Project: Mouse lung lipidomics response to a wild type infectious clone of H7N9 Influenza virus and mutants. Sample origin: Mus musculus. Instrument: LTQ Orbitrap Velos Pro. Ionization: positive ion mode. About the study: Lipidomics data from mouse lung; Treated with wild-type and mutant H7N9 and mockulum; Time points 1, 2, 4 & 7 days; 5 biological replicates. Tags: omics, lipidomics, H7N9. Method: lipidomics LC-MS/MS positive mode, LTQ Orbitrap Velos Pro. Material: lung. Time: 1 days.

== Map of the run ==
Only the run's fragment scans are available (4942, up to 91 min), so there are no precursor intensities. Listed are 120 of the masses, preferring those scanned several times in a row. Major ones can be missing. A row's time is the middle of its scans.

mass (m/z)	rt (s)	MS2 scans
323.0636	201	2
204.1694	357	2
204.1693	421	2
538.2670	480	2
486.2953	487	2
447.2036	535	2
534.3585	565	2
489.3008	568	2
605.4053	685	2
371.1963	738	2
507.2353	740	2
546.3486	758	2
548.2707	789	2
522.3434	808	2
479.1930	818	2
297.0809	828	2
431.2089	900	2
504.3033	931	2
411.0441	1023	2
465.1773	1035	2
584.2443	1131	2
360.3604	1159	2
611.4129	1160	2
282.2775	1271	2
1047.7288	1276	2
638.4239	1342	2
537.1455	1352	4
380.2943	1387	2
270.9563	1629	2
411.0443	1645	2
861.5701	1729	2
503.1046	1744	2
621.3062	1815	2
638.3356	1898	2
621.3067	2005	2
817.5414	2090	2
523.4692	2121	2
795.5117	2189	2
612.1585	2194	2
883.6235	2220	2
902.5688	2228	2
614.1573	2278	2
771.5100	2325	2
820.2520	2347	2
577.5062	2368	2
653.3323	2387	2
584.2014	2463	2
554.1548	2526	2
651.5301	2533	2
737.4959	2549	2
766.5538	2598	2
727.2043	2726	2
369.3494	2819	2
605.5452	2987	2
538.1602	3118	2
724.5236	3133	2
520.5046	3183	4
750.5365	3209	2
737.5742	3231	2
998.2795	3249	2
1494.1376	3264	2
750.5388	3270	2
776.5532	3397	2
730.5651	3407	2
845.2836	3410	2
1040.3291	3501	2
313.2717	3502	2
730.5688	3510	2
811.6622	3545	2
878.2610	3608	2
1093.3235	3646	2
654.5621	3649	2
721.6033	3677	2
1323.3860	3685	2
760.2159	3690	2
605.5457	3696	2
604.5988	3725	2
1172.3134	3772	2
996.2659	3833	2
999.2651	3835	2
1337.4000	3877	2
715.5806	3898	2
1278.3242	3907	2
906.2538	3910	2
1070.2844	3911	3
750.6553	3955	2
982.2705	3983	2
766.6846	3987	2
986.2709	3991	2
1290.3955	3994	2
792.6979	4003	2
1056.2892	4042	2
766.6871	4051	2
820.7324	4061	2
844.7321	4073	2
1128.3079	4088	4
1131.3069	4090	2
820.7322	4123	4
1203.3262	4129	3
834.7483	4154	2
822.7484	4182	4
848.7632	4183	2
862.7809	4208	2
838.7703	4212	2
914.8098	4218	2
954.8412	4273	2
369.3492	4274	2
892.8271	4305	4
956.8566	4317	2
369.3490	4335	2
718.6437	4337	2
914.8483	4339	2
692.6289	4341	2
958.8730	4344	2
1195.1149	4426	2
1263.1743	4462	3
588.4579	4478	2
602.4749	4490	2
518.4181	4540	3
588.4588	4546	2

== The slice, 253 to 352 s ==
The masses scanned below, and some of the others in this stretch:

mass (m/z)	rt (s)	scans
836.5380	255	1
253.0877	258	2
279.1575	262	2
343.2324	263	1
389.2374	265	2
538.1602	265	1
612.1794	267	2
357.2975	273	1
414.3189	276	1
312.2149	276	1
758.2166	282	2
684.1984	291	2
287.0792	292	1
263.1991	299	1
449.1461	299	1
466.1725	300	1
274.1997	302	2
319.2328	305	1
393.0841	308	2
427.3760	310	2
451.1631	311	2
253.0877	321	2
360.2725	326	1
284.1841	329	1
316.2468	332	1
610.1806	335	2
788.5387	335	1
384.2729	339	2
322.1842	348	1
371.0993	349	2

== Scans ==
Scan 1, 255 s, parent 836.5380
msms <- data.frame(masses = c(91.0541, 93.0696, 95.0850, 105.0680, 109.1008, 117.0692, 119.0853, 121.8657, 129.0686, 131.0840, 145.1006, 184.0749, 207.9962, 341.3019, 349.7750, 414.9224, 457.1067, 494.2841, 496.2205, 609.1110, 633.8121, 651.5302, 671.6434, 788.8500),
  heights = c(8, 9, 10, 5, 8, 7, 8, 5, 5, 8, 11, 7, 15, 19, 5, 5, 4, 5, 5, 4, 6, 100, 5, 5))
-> Level 3: PS 40:6 | C46H78NO10P | [M+H]+.
Peaks: 494.2841: C23H45NO8P+; 341.3019: C21H41O3+; 145.1006: C11H13+; 131.0840: C10H11+; 129.0686: C10H9+; 119.0853: C9H11+; 117.0692: C9H9+; 109.1008: C8H13+; 95.0850: C7H11+; 93.0696: C7H9+; 91.0541: C7H7+

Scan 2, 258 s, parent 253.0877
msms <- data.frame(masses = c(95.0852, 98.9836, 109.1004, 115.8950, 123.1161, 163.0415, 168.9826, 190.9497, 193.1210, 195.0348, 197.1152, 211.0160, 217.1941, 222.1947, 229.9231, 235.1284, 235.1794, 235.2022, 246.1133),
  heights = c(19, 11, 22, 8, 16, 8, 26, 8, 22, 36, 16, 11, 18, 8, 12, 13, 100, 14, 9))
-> Fragments with one fitting formula: 123.1161 C9H15+, 109.1004 C8H13+, 95.0852 C7H11+.

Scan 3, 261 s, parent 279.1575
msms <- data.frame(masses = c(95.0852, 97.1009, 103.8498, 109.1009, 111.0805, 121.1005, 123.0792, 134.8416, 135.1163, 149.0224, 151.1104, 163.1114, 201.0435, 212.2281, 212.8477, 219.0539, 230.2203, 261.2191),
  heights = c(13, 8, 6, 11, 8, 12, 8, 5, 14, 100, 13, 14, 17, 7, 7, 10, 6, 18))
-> Likely formula C16H22O4 ([M+H]+, ion C16H23O4+). Estimated probability 0.87. Likely class: Benzene and substituted derivatives.
Peaks: 163.1114: C11H15O+; 151.1104: C10H15O+; 149.0224: C8H5O3+; 135.1163: C10H15+; 123.0792: C8H11O+; 121.1005: C9H13+; 111.0805: C7H11O+; 109.1009: C8H13+; 97.1009: C7H13+; 95.0852: C7H11+
Chance of each structure for C16H22O4 [M+H]+: Dibutyl phthalate, CCCCOC(=O)c1ccccc1C(=O)OCCCC (9%); Diisobutyl phthalate, CC(C)COC(=O)c1ccccc1C(=O)OCC(C)C (3%); something else (88%)

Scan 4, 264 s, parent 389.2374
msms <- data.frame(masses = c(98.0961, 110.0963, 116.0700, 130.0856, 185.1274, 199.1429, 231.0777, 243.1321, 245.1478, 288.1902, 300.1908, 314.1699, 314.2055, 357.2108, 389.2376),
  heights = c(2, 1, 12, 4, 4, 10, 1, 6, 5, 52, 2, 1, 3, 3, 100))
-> Fragments with one fitting formula: 130.0856 C6H12NO2+, 116.0700 C5H10NO2+. Formula candidates: C17H33N4O6+, score 0.09.

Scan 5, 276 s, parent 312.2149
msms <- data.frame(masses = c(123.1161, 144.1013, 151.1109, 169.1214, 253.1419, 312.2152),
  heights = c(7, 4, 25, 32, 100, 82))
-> Composition C17H30NO4+; not identified further. Estimated probability 0.98. Likely class: Fatty Acyls.
Peaks: 312.2152: C17H30NO4+ precursor; 253.1419: C14H21O4+; 169.1214: C10H17O2+; 151.1109: C10H15O+; 144.1013: C7H14NO2+; 123.1161: C9H15+

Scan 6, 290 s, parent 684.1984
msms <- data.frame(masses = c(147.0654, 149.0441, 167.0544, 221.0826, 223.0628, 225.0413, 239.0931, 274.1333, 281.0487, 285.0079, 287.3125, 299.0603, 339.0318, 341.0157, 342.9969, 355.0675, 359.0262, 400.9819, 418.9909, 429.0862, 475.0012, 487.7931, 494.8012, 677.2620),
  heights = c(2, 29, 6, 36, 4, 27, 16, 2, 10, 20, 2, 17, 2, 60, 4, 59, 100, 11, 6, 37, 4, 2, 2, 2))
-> Reads as siloxane background ion. Estimated probability 0.95.

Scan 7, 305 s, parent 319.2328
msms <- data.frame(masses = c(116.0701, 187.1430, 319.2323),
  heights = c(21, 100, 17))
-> Likely formula C14H30N4O4 ([M+H]+, ion C14H31N4O4+). Estimated probability 0.86.
Peaks: 319.2323: C14H31N4O4+ precursor; 187.1430: C9H19N2O2+; 116.0701: C5H10NO2+
Chance of each structure for C14H30N4O4 [M+H]+: COC(=O)NCCCNCCCCNCCCNC(=O)OC (in silico) (20%); something else (80%)

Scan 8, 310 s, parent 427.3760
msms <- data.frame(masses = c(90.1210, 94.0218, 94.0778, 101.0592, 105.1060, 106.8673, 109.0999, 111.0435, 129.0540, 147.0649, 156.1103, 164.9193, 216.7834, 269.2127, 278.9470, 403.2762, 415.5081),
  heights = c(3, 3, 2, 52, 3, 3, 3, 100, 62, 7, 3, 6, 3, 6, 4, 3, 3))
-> Likely formula C26H50O4 ([M+H]+, ion C26H51O4+). Estimated probability 0.99. Likely class: Fatty Acyls.
Peaks: 147.0649: C6H11O4+; 129.0540: C6H9O3+; 111.0435: C6H7O2+; 101.0592: C5H9O2+
Chance of each structure for C26H50O4 [M+H]+: bis(8-methylnonyl) hexanedioate, CC(C)CCCCCCCOC(=O)CCCCC(=O)OCCCCCCCC(C)C (21%); didecyl hexanedioate, CCCCCCCCCCOC(=O)CCCCC(=O)OCCCCCCCCCC (8%); bis(5-methyl-2-propan-2-ylhexyl) hexanedioate, CC(C)CCC(COC(=O)CCCCC(=O)OCC(CCC(C)C)C(C)C)C(C)C (3%); something else (68%)

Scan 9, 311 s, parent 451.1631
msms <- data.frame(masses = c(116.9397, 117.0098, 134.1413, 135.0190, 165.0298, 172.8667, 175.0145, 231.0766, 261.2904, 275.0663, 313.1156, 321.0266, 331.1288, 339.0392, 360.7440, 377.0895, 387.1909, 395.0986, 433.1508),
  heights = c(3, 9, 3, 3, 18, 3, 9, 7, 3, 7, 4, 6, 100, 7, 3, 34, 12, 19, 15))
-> Formula candidates: C19H33O8P2+, score 0.21.

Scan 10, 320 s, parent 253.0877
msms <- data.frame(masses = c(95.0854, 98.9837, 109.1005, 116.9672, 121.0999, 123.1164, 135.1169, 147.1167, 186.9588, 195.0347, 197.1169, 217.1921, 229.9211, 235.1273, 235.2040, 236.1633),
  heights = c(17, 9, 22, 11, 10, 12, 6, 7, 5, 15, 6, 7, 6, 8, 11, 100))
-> Fragments with one fitting formula: 147.1167 C11H15+, 123.1164 C9H15+, 121.0999 C9H13+, 109.1005 C8H13+, 95.0854 C7H11+.

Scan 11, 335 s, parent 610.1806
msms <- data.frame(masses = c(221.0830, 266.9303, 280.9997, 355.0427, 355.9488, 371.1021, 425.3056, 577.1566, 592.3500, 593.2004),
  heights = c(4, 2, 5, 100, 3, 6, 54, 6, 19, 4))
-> Reads as siloxane background ion. A better scan would help confirm this. Estimated probability 0.93.

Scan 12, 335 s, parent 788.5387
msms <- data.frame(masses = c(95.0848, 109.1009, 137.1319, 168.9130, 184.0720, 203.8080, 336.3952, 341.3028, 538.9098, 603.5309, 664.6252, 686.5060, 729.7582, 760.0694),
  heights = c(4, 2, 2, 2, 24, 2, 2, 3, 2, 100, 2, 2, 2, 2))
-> Level 3: PS 36:2 | C42H78NO10P | [M+H]+.
Peaks: 603.5309: C39H71O4+

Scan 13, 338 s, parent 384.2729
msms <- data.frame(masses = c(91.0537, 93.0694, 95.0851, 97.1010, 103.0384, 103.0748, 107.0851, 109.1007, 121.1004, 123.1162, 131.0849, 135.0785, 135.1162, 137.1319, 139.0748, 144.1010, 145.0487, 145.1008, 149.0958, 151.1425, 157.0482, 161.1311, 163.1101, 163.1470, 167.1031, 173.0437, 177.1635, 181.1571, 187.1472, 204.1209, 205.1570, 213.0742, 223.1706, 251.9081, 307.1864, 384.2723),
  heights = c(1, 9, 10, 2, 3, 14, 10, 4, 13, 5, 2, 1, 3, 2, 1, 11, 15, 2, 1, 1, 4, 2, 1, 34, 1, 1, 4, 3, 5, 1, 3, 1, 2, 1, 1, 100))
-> Fragments with one fitting formula: 163.1470 C12H19+, 161.1311 C12H17+, 145.1008 C11H13+, 137.1319 C10H17+, 135.1162 C10H15+, 131.0849 C10H11+, 123.1162 C9H15+, 121.1004 C9H13+, 109.1007 C8H13+, 107.0851 C8H11+, 103.0748 C5H11O2+, 103.0384 C4H7O3+, 97.1010 C7H13+, 95.0851 C7H11+, 93.0694 C7H9+.

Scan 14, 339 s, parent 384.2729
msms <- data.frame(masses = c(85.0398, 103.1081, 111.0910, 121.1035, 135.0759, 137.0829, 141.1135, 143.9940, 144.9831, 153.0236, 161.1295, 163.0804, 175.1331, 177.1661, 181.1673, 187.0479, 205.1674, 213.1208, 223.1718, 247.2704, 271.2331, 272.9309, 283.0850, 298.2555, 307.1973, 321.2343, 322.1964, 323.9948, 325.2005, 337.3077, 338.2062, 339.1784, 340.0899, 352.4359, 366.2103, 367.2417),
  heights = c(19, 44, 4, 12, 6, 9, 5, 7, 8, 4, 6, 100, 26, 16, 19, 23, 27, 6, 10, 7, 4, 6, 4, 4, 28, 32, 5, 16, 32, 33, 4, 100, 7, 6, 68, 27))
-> Mass differences fit C3H9N to 325.2005. Fragments with one fitting formula: 85.0398 C3H5N2O+.

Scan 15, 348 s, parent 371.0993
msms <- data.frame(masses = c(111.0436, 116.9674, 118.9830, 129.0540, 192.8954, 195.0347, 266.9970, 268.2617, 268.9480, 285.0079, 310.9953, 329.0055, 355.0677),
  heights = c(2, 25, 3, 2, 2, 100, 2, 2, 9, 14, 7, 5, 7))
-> Reads as siloxane background ion. A better scan would help confirm this. Estimated probability 0.93.

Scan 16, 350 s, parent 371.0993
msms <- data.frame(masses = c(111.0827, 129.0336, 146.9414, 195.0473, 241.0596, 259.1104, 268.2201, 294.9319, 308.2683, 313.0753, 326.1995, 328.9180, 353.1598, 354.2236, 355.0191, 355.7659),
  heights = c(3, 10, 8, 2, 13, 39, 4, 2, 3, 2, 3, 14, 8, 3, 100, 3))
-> Reads as siloxane background ion. A better scan would help confirm this. Estimated probability 0.93.

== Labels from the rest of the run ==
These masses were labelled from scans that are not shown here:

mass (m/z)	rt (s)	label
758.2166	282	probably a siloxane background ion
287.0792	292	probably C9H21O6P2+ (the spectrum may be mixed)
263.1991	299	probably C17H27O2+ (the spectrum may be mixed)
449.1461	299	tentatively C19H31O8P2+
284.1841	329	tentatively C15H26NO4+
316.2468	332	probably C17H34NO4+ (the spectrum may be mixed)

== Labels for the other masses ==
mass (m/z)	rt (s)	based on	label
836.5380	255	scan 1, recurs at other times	PS 40:6, C46H78NO10P [M+H]+ (perhaps background, or a peak's tail)
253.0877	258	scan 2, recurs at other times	unlabelled (perhaps background, or a peak's tail)
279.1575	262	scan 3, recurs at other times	probably C16H22O4 [M+H]+ (perhaps background, or a peak's tail)
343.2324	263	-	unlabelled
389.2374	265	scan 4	unlabelled
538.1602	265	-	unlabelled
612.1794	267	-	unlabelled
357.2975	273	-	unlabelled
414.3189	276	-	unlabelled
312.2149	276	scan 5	C17H30NO4+
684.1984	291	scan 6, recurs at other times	probably a siloxane background ion (perhaps background, or a peak's tail)
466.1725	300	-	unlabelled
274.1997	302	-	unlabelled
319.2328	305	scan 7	probably C14H30N4O4 [M+H]+
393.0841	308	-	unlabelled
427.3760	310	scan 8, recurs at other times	probably C26H50O4 [M+H]+ (perhaps background, or a peak's tail)
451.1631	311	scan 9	unlabelled
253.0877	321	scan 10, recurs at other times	unlabelled (perhaps background, or a peak's tail)
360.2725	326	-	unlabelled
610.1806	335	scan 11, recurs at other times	probably a siloxane background ion (perhaps background, or a peak's tail)
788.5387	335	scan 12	PS 36:2, C42H78NO10P [M+H]+
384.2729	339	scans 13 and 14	unlabelled
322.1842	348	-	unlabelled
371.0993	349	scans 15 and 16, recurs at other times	probably a siloxane background ion (perhaps background, or a peak's tail)